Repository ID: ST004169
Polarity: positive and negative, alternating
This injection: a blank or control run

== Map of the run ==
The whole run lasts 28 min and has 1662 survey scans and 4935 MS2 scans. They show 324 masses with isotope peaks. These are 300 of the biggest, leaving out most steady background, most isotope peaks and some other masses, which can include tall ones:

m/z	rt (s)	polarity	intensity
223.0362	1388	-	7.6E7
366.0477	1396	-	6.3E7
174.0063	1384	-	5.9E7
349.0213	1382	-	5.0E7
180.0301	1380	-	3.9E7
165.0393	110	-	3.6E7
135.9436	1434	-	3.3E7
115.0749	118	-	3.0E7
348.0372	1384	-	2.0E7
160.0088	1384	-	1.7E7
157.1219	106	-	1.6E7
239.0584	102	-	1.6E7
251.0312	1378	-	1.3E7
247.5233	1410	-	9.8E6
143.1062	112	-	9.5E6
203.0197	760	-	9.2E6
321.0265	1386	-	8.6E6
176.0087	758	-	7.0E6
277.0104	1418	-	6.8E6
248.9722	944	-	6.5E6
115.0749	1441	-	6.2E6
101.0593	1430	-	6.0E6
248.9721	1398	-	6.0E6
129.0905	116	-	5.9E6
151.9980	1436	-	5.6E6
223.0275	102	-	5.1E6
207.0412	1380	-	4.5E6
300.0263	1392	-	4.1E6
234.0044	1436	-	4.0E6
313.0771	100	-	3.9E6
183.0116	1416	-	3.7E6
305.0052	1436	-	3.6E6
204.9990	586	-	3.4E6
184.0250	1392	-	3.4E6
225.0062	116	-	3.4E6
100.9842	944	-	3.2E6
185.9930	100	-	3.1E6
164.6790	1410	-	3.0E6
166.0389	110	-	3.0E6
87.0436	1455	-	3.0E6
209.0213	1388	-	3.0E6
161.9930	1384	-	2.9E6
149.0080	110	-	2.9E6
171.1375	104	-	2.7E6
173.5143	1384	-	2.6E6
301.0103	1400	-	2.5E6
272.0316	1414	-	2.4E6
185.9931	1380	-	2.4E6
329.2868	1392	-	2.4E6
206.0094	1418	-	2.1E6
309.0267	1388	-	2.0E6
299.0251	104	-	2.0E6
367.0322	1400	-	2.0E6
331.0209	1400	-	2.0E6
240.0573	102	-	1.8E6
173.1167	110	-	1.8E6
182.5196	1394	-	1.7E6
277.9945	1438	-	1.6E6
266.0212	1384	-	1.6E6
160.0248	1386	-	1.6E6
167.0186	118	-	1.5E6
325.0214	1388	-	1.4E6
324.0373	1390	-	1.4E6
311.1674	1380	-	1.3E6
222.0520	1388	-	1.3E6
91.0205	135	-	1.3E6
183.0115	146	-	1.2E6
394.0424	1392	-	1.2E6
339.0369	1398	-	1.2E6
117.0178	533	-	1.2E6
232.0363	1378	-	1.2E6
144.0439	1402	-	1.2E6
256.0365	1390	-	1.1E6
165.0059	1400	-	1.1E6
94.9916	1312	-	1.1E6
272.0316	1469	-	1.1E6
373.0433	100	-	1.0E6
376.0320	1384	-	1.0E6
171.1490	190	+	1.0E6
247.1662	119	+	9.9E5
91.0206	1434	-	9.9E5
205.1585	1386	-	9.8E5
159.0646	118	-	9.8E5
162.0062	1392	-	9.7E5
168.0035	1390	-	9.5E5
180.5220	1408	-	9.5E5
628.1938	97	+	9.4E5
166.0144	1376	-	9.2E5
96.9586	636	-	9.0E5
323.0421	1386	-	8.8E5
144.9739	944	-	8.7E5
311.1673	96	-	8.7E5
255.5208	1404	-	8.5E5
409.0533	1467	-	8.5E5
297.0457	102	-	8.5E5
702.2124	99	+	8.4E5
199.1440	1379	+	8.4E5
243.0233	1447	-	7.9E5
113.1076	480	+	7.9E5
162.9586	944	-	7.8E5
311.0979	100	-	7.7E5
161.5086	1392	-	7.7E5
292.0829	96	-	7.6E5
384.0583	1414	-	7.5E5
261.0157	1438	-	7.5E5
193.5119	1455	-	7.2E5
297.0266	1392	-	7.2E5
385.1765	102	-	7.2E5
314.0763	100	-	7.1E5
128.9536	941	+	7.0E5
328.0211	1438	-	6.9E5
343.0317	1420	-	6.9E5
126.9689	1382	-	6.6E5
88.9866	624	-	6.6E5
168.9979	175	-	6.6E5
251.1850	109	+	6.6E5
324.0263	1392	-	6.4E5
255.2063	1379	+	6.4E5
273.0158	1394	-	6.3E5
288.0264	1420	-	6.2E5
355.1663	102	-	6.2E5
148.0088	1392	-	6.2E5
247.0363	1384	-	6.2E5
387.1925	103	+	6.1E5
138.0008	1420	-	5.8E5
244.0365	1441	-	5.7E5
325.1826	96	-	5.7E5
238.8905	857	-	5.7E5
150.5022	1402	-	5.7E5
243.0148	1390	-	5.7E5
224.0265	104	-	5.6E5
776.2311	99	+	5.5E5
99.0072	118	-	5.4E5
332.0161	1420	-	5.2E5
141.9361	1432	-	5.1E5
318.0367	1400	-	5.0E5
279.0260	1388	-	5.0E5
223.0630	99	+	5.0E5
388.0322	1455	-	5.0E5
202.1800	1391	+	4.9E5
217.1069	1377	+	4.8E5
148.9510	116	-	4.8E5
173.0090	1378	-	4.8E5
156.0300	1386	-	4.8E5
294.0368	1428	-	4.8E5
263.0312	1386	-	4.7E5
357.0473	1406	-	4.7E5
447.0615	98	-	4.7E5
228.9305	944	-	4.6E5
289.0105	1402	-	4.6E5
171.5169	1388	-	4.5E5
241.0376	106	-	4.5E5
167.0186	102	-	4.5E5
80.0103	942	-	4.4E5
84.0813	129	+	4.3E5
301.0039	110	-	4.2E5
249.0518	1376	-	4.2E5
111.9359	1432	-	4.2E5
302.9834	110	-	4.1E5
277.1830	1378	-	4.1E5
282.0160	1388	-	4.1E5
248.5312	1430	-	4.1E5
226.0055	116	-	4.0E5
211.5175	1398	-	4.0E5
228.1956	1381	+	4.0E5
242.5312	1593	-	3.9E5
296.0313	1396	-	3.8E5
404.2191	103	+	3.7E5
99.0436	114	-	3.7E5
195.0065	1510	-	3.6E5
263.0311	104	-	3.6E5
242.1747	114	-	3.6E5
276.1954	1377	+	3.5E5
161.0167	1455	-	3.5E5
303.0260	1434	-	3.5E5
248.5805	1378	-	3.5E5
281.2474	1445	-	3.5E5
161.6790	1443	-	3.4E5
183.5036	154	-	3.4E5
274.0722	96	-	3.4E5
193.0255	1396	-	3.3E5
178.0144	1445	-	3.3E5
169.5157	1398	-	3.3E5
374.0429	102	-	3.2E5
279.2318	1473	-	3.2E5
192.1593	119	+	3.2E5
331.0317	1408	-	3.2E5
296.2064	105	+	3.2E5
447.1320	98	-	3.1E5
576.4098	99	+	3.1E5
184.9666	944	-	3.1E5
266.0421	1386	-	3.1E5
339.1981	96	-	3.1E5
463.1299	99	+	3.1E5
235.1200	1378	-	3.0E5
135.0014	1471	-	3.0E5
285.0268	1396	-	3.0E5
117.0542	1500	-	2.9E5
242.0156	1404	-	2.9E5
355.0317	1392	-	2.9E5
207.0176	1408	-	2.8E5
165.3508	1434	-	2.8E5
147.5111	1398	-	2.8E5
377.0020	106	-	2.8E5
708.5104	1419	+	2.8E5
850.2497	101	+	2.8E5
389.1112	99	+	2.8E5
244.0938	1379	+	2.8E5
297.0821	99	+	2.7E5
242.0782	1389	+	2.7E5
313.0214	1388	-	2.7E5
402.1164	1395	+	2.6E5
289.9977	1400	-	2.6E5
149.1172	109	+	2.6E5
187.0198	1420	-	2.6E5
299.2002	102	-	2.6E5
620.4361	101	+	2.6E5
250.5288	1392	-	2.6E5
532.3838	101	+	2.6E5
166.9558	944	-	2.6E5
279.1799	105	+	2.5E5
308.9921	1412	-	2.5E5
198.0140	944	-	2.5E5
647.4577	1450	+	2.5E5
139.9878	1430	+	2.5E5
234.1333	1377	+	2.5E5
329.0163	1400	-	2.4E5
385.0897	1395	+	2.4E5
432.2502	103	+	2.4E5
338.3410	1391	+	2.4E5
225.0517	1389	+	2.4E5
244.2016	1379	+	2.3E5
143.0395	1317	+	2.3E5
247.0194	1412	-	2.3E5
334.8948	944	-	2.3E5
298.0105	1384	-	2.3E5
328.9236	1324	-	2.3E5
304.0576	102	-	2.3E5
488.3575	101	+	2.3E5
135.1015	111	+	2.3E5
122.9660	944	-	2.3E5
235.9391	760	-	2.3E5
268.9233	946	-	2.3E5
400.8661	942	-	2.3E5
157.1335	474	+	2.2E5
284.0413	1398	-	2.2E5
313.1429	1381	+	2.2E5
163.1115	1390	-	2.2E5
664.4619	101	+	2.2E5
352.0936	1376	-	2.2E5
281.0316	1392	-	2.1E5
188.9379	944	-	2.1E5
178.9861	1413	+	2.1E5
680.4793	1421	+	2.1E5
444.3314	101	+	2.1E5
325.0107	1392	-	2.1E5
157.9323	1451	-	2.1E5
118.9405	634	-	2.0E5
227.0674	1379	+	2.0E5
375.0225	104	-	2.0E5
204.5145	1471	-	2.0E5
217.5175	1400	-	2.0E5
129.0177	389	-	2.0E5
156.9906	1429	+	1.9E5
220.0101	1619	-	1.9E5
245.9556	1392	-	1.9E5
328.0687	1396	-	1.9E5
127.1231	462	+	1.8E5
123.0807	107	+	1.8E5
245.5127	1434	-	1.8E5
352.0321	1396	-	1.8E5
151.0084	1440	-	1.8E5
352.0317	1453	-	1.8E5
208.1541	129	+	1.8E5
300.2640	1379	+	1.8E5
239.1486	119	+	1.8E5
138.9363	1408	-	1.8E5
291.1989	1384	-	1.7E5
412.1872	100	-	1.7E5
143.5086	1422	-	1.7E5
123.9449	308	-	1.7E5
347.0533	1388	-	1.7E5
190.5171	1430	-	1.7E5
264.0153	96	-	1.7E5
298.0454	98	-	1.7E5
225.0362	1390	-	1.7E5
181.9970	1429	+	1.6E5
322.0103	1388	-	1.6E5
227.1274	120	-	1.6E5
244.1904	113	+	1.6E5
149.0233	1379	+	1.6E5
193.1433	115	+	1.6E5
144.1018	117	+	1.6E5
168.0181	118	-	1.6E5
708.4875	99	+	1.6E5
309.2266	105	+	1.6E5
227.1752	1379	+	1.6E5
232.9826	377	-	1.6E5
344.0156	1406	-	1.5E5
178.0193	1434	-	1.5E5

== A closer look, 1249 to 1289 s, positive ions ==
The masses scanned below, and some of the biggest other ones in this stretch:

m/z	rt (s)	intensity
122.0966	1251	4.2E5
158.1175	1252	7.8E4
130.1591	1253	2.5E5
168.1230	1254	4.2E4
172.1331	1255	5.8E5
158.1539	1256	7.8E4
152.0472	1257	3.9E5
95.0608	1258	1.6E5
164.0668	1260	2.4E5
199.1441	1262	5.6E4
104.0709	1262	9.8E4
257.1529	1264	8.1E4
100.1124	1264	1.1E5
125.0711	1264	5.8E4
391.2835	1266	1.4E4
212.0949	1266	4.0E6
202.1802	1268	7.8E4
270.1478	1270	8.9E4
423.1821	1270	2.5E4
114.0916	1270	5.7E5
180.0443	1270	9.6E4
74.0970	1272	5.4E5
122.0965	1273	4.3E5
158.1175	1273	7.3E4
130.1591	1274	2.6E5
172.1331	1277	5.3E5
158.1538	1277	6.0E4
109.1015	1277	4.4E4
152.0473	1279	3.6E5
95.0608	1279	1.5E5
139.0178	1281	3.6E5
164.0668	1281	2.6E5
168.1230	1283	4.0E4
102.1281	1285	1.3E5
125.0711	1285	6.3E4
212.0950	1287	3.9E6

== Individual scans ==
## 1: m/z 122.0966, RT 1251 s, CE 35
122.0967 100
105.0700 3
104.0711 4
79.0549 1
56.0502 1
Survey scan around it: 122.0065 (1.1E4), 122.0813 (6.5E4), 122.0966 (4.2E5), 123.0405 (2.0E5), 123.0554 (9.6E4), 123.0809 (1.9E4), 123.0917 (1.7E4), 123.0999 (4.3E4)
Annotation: C8H12N+; most likely C8H11N as [M+H]+. No structure assigned.
Ranked candidates for C8H11N [M+H]+: 0.26 Phenethylamine, NCCc1ccccc1; 0.06 Phenylethylamine, CC(N)c1ccccc1; 0.05 8-azatetracyclo[5.2.0.02,4.03,9]nonane, C1CC2C3C4NC1C4C23; 0.63 other
Peak formulas, by exact mass: 56.0502 C3H6N+; 79.0549 C6H7+; 105.0700 C8H9+; 122.0967 C8H12N+ (precursor)

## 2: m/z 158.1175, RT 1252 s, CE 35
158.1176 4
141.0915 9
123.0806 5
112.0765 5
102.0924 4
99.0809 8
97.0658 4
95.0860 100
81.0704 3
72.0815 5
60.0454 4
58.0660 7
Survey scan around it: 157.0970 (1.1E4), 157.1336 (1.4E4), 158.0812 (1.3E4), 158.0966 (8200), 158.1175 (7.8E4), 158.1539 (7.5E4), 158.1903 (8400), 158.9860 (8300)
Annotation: Ion formula C8H16NO2+; adduct and structure open.
Ranked candidates for C8H15NO2 [M+H]+: 0.25 tranexamic acid, NCC1CCC(C(=O)O)CC1; 0.75 other
Peak formulas, by exact mass: 95.0860 C7H11+; 97.0658 C6H9O+; 99.0809 C6H11O+; 123.0806 C8H11O+; 141.0915 C8H13O2+; 158.1176 C8H16NO2+ (precursor)

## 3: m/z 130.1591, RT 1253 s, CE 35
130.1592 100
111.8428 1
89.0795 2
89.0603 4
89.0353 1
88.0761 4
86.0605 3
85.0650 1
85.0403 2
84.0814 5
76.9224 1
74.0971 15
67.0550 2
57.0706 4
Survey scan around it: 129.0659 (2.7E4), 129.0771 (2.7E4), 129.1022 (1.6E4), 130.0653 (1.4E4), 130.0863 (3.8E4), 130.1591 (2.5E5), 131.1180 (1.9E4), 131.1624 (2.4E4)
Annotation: Ion formula C8H20N+; adduct and structure open.

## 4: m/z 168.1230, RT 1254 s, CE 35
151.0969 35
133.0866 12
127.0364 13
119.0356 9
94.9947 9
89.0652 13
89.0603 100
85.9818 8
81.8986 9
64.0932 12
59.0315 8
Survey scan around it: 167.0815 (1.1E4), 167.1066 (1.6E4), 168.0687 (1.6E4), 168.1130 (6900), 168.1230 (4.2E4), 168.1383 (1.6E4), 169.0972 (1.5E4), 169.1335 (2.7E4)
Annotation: Tentative composition C6H18NO4+. A better scan would help confirm this. The spectrum may be mixed.
Ranked candidates for C6H14O4 [M+NH4]+: 0.24 Triethylene glycol, OCCOCCOCCO; 0.76 other
Peak formulas, by exact mass: 89.0603 C4H9O2+; 133.0866 C6H13O3+; 151.0969 C6H15O4+

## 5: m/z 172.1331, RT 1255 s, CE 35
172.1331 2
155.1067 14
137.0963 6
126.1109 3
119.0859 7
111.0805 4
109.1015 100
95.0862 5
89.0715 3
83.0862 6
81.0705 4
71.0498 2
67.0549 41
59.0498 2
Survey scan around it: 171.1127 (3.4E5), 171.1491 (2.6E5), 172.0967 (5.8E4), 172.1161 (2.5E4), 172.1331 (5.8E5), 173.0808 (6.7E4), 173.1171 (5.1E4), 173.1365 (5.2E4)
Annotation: Ion formula C9H18NO2+; adduct and structure open.
Peak formulas, by exact mass: 67.0549 C5H7+; 83.0862 C6H11+; 95.0862 C7H11+; 109.1015 C8H13+; 119.0859 C9H11+; 137.0963 C9H13O+; 155.1067 C9H15O2+; 172.1331 C9H18NO2+ (precursor)

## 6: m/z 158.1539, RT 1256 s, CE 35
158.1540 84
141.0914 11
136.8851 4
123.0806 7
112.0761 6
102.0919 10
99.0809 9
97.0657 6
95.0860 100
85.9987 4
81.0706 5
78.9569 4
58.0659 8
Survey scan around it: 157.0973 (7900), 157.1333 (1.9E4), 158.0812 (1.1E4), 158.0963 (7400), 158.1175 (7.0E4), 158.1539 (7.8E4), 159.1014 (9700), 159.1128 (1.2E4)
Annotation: C9H20NO+; most likely C9H19NO as [M+H]+. No structure assigned. The spectrum may be mixed.
Peak formulas, by exact mass: 58.0659 C3H8N+; 81.0706 C6H9+; 95.0860 C7H11+; 99.0809 C6H11O+; 102.0919 C5H12NO+; 158.1540 C9H20NO+ (precursor)

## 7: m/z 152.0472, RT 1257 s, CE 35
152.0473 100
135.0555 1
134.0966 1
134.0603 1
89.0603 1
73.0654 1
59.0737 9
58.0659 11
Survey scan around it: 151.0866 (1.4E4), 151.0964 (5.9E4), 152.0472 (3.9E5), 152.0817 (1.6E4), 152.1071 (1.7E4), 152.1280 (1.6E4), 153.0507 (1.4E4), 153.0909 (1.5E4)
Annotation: Tentatively Caprolactam, OC1=NCCCCC1 (C6H11NO, [M+K]+). This ion alone may not settle the call.
Peak formulas, by exact mass: 58.0659 C3H8N+; 73.0654 C4H9O+; 152.0473 C6H11KNO+ (precursor)

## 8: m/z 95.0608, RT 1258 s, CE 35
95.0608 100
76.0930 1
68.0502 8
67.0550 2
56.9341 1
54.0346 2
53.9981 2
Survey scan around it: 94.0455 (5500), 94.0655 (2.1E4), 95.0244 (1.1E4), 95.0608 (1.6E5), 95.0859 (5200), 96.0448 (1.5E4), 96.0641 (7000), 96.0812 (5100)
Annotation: C5H7N2+; most likely C5H6N2 as [M+H]+. No structure assigned.
Ranked candidates for C5H6N2 [M+H]+: 0.14 Glutaronitrile, N#CCCCC#N; 0.07 2-methylpyrazine, Cc1cnccn1; 0.79 other
Peak formulas, by exact mass: 54.0346 C3H4N+; 68.0502 C4H6N+; 95.0608 C5H7N2+ (precursor)

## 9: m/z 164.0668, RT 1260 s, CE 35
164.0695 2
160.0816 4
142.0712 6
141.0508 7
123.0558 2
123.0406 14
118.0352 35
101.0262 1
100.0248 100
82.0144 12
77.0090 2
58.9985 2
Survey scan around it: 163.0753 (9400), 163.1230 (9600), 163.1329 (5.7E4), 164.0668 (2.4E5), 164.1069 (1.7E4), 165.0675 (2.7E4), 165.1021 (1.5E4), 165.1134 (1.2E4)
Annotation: Probably not a sample metabolite as such: magnesium adduct ion, MgC6H10N3O+.

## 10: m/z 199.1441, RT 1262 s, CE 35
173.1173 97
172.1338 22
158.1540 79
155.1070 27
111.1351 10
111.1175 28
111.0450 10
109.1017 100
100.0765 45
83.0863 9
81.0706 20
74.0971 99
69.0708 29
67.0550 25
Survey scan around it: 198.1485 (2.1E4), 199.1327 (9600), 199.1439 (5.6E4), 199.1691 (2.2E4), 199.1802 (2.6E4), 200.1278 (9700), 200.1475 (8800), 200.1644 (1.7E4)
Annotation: Ion formula C10H19N2O2+; adduct and structure open.
Peak formulas, by exact mass: 67.0550 C5H7+; 69.0708 C5H9+; 74.0971 C4H12N+; 81.0706 C6H9+; 83.0863 C6H11+; 100.0765 C5H10NO+; 109.1017 C8H13+; 111.0450 C6H7O2+; 111.1175 C8H15+; 155.1070 C9H15O2+; 172.1338 C9H18NO2+

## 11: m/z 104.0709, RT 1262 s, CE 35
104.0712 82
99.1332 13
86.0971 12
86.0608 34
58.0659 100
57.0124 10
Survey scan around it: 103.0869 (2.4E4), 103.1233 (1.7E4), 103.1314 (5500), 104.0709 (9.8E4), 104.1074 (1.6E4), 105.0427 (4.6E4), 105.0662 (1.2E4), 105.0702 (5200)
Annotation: C4H10NO2+; most likely C4H9NO2 as [M+H]+. No structure assigned.
Ranked candidates for C4H9NO2 [M+H]+: 0.06 2-(dimethylamino)-2-hydroxyacetaldehyde, CN(C)C(O)C=O; 0.04 N-Ethylglycine, CCNCC(=O)O; 0.03 Dimethylglycine, CN(C)CC(=O)O; 0.87 other
Peak formulas, by exact mass: 58.0659 C3H8N+; 86.0608 C4H8NO+; 104.0712 C4H10NO2+ (precursor)

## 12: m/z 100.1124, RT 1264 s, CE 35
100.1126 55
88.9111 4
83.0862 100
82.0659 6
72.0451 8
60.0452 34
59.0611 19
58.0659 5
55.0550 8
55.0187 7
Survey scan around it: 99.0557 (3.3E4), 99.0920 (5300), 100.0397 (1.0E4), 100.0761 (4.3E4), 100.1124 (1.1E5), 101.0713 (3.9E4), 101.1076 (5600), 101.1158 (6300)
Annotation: Ion formula C6H14N+; adduct and structure open. Likely class: Organonitrogen compounds.
Peak formulas, by exact mass: 55.0550 C4H7+; 58.0659 C3H8N+; 83.0862 C6H11+; 100.1126 C6H14N+ (precursor)

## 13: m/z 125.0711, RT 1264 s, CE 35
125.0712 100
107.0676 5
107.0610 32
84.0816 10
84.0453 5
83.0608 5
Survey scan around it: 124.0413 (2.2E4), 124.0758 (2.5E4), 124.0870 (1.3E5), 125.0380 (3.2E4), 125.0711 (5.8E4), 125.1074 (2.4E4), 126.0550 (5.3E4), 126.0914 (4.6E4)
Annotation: Ion formula C6H9N2O+; adduct and structure open.
Ranked candidates for C6H8N2O [M+H]+: 0.18 1-(1,2-dihydropyridazin-3-yl)ethanone, CC(=O)C1=CC=CNN1; 0.14 2,4-dihydro-1H-pyrrolo[1,2-b]pyrazol-4-ol, OC1C=CN2NCC=C12; 0.08 2-methyl-1,4-dihydro-1,4-diazepin-5-one, CC1=CNC(=O)C=CN1; 0.05 4-aminopyridine-3-methanol, Nc1ccncc1CO; 0.55 other
Peak formulas, by exact mass: 83.0608 C4H7N2+; 84.0453 C4H6NO+; 107.0610 C6H7N2+; 125.0712 C6H9N2O+ (precursor)

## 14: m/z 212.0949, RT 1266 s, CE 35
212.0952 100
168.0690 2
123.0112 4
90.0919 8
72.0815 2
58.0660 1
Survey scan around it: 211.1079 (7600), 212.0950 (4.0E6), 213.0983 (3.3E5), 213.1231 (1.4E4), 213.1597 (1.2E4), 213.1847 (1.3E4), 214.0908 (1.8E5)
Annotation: Ion formula C7H18NO4S+; adduct and structure open. Likely class: Organic sulfonic acids and derivatives.
Peak formulas, by exact mass: 58.0660 C3H8N+; 72.0815 C4H10N+; 90.0919 C4H12NO+; 123.0112 C3H7O3S+; 168.0690 C5H14NO3S+; 212.0952 C7H18NO4S+ (precursor)

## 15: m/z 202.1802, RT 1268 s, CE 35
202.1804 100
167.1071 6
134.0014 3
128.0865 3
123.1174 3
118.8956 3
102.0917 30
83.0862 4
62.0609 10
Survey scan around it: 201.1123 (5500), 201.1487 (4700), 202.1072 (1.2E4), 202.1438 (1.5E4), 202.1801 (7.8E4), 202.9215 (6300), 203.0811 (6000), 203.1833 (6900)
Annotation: [M+H]+ of C11H23NO2; a weak lead is 4-Hydroxy-1-(2-hydroxyethyl)-2,2,6,6-tetramethylpiperidine, CC1(C)CC(O)CC(C)(C)N1CCO or something close to it. Likely class: Piperidines.
Ranked candidates for C11H23NO2 [M+H]+: 0.37 4-Hydroxy-1-(2-hydroxyethyl)-2,2,6,6-tetramethylpiperidine, CC1(C)CC(O)CC(C)(C)N1CCO; 0.04 1-(2-hydroxyethyl)-2,2,5,6-tetramethylpiperidin-4-ol, CC1C(O)CC(C)(C)N(CCO)C1C; 0.04 1-(2-hydroxyethyl)-2,2,5,5-tetramethylpiperidin-4-ol, CC1(C)CN(CCO)C(C)(C)CC1O; 0.55 other
Peak formulas, by exact mass: 62.0609 C2H8NO+; 83.0862 C6H11+; 102.0917 C5H12NO+; 123.1174 C9H15+; 202.1804 C11H24NO2+ (precursor)

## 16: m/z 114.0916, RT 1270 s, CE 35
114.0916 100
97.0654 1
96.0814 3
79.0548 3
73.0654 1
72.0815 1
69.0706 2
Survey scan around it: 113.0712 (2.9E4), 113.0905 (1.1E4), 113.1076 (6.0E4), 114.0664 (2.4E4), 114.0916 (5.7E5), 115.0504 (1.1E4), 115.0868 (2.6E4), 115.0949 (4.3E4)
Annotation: Likely Caprolactam, OC1=NCCCCC1 (C6H11NO, [M+H]+).
Ranked candidates for C6H11NO [M+H]+: 0.71 Caprolactam, OC1=NCCCCC1; 0.29 other
Peak formulas, by exact mass: 69.0706 C5H9+; 72.0815 C4H10N+; 73.0654 C4H9O+; 79.0548 C6H7+; 96.0814 C6H10N+; 97.0654 C6H9O+; 114.0916 C6H12NO+ (precursor)

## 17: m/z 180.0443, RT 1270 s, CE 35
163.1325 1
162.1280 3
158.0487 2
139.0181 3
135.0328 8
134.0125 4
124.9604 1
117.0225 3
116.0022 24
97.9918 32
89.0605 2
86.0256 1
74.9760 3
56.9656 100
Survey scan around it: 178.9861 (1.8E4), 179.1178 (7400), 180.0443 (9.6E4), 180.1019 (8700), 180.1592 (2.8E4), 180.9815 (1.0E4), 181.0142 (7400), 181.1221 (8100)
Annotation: Probably not a sample metabolite as such: calcium adduct ion, CaC6H10N3O+.

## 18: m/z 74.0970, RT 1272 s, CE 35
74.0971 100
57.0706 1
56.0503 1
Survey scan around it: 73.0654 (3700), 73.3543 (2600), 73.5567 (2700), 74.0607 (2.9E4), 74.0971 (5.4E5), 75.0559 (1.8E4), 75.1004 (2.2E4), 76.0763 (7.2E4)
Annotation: Tentative composition C4H12N+. Likely class: Organonitrogen compounds.
Peak formulas, by exact mass: 57.0706 C4H9+; 74.0971 C4H12N+ (precursor)

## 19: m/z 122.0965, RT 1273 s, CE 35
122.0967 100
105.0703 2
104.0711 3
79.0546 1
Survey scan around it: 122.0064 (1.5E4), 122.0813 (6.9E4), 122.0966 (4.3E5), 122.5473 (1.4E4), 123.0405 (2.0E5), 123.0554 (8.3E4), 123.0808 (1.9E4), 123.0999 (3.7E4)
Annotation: Ion formula C8H12N+; adduct and structure open.

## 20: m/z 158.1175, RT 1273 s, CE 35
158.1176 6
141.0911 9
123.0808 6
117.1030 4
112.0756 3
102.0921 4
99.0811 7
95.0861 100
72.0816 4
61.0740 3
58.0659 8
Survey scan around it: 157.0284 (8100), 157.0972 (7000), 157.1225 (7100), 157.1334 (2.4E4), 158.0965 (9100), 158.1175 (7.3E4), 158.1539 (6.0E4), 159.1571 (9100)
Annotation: Ion formula C8H16NO2+; adduct and structure open.
Ranked candidates for C8H15NO2 [M+H]+: 0.25 tranexamic acid, NCC1CCC(C(=O)O)CC1; 0.75 other
Peak formulas, by exact mass: 95.0861 C7H11+; 99.0811 C6H11O+; 123.0808 C8H11O+; 141.0911 C8H13O2+; 158.1176 C8H16NO2+ (precursor)

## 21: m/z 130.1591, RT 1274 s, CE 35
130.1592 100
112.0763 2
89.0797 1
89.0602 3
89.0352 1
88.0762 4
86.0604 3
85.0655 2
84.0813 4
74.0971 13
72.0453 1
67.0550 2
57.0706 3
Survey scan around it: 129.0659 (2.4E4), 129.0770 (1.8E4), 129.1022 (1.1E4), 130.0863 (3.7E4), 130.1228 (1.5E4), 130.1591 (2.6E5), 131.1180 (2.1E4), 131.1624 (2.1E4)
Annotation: Ion formula C8H20N+; adduct and structure open.

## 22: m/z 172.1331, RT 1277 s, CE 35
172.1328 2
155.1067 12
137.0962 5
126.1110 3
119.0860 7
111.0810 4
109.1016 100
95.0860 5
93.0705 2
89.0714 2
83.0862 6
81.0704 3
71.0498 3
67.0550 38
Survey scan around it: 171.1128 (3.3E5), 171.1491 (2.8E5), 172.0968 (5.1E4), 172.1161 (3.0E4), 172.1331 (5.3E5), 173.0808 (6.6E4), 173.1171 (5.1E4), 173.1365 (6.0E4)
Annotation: Ion formula C9H18NO2+; adduct and structure open.
Peak formulas, by exact mass: 67.0550 C5H7+; 83.0862 C6H11+; 95.0860 C7H11+; 109.1016 C8H13+; 119.0860 C9H11+; 137.0962 C9H13O+; 155.1067 C9H15O2+; 172.1328 C9H18NO2+ (precursor)

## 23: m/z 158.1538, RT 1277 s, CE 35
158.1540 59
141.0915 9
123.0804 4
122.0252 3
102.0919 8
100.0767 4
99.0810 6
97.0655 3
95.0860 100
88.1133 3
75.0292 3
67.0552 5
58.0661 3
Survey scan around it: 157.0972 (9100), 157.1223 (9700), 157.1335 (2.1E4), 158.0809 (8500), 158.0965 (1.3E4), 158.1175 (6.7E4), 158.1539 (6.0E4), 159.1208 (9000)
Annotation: Ion formula C9H20NO+; adduct and structure open.
Peak formulas, by exact mass: 67.0552 C5H7+; 95.0860 C7H11+; 99.0810 C6H11O+; 102.0919 C5H12NO+; 158.1540 C9H20NO+ (precursor)

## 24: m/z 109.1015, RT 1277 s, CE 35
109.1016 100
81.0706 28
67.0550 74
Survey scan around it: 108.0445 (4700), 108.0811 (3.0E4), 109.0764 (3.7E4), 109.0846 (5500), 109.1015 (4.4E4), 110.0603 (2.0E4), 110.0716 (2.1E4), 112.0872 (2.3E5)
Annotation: Ion formula C8H13+; adduct and structure open.
Peak formulas, by exact mass: 67.0550 C5H7+; 81.0706 C6H9+; 109.1016 C8H13+ (precursor)

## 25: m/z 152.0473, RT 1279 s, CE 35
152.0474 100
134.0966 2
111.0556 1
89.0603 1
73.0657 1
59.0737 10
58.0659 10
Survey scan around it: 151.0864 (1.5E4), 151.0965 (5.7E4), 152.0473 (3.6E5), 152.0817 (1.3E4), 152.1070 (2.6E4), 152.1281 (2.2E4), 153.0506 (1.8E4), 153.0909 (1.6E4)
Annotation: Tentatively Caprolactam, OC1=NCCCCC1 (C6H11NO, [M+K]+). This ion alone may not settle the call.
Peak formulas, by exact mass: 58.0659 C3H8N+; 73.0657 C4H9O+; 152.0474 C6H11KNO+ (precursor)

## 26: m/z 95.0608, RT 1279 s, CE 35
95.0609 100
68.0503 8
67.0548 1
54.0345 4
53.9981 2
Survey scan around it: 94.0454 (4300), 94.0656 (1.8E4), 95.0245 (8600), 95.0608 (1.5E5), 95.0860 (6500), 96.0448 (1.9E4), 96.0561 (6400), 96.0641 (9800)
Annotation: Ion formula C5H7N2+; adduct and structure open.
Peak formulas, by exact mass: 54.0345 C3H4N+; 68.0503 C4H6N+; 95.0609 C5H7N2+ (precursor)

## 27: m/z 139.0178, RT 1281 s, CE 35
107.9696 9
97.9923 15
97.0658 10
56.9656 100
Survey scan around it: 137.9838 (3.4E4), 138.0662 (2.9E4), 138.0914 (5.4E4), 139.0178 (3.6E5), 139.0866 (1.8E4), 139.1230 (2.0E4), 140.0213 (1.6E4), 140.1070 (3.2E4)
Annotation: Likely inorganic or metal-containing ion.

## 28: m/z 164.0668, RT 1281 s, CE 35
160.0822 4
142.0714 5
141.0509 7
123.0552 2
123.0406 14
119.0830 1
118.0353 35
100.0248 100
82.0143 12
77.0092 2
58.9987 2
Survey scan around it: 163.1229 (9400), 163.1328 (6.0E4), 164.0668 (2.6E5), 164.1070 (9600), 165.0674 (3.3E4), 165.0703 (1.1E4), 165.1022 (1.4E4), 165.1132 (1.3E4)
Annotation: Probably not a sample metabolite as such: magnesium adduct ion, MgC6H10N3O+.

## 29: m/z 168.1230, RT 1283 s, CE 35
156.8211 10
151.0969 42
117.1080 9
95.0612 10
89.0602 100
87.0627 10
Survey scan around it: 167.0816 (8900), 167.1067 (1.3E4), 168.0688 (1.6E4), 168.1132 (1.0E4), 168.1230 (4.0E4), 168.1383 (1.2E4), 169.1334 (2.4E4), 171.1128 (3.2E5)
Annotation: Tentative composition C6H18NO4+. The spectrum may be mixed.
Ranked candidates for C6H14O4 [M+NH4]+: 0.46 Triethylene glycol, OCCOCCOCCO; 0.54 other
Peak formulas, by exact mass: 89.0602 C4H9O2+; 151.0969 C6H15O4+

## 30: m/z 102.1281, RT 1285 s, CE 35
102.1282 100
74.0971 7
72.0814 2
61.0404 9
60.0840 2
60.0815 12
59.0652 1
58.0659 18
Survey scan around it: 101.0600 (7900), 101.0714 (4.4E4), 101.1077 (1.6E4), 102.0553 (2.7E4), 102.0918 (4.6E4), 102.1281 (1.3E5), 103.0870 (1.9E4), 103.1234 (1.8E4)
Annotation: Ion formula C6H16N+; adduct and structure open. Likely class: Organonitrogen compounds.
Peak formulas, by exact mass: 58.0659 C3H8N+; 60.0815 C3H10N+; 72.0814 C4H10N+; 74.0971 C4H12N+; 102.1282 C6H16N+ (precursor)

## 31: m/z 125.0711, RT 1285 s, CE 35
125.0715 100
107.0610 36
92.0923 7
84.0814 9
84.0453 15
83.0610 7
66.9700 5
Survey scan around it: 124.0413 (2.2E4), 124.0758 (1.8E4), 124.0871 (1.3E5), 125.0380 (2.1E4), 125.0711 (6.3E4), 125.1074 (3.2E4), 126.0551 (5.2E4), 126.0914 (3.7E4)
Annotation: Ion formula C6H9N2O+; adduct and structure open.
Peak formulas, by exact mass: 83.0610 C4H7N2+; 84.0453 C4H6NO+; 107.0610 C6H7N2+; 125.0715 C6H9N2O+ (precursor)

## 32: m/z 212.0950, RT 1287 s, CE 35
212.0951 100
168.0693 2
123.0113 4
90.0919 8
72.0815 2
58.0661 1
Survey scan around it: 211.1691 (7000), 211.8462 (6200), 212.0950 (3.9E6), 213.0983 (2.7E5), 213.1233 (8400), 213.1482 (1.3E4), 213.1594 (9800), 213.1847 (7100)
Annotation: Ion formula C7H18NO4S+; adduct and structure open. Likely class: Organic sulfonic acids and derivatives.
Peak formulas, by exact mass: 58.0661 C3H8N+; 72.0815 C4H10N+; 90.0919 C4H12NO+; 123.0113 C3H7O3S+; 168.0693 C5H14NO3S+; 212.0951 C7H18NO4S+ (precursor)

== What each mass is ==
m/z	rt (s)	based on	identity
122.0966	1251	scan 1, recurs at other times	probably C8H11N [M+H]+ (perhaps background, or a peak's tail)
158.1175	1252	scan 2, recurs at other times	C8H16NO2+ (perhaps background, or a peak's tail)
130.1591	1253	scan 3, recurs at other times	probably C8H20N+ (perhaps background, or a peak's tail)
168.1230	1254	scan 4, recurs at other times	tentatively C6H18NO4+ (the spectrum may be mixed) (perhaps background, or a peak's tail)
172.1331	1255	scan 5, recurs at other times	C9H18NO2+ (perhaps background, or a peak's tail)
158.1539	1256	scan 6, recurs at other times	probably C9H19NO [M+H]+ (the spectrum may be mixed) (perhaps background, or a peak's tail)
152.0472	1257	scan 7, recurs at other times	tentatively Caprolactam, C6H11NO [M+K]+, usually a lab contaminant (perhaps background, or a peak's tail)
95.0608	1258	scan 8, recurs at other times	probably C5H6N2 [M+H]+ (perhaps background, or a peak's tail)
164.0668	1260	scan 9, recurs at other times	probably a magnesium adduct ion (perhaps background, or a peak's tail)
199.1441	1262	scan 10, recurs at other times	C10H19N2O2+ (perhaps background, or a peak's tail)
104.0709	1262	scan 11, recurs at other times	probably C4H9NO2 [M+H]+ (perhaps background, or a peak's tail)
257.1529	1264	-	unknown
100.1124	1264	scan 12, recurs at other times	C6H14N+ (perhaps background, or a peak's tail)
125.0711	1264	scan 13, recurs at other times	C6H9N2O+ (perhaps background, or a peak's tail)
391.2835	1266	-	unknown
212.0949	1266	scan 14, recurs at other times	C7H18NO4S+ (perhaps background, or a peak's tail)
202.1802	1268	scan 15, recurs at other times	tentatively 4-Hydroxy-1-(2-hydroxyethyl)-2,2,6,6-tetramethylpiperidine or an isomer, C11H23NO2 [M+H]+, usually a lab contaminant (perhaps background, or a peak's tail)
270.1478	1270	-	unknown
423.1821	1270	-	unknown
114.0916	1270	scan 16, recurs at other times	likely Caprolactam, C6H11NO [M+H]+, usually a lab contaminant (perhaps background, or a peak's tail)
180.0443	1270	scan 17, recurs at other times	probably a calcium adduct ion (perhaps background, or a peak's tail)
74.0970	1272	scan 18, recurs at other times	tentatively C4H12N+ (perhaps background, or a peak's tail)
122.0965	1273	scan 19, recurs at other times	probably C8H12N+ (perhaps background, or a peak's tail)
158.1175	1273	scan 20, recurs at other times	C8H16NO2+ (perhaps background, or a peak's tail)
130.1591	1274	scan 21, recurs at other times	probably C8H20N+ (perhaps background, or a peak's tail)
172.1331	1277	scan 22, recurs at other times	C9H18NO2+ (perhaps background, or a peak's tail)
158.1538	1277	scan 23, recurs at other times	C9H20NO+ (perhaps background, or a peak's tail)
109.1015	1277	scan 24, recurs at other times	C8H13+ (perhaps background, or a peak's tail)
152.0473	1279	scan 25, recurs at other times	tentatively Caprolactam, C6H11NO [M+K]+, usually a lab contaminant (perhaps background, or a peak's tail)
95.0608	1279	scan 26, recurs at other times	C5H7N2+ (perhaps background, or a peak's tail)
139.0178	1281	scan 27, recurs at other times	probably an inorganic or metal-containing ion (perhaps background, or a peak's tail)
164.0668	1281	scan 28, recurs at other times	probably a magnesium adduct ion (perhaps background, or a peak's tail)
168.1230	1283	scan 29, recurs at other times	tentatively C6H18NO4+ (the spectrum may be mixed) (perhaps background, or a peak's tail)
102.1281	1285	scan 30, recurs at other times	C6H16N+ (perhaps background, or a peak's tail)
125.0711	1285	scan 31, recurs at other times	C6H9N2O+ (perhaps background, or a peak's tail)
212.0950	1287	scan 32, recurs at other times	C7H18NO4S+ (perhaps background, or a peak's tail)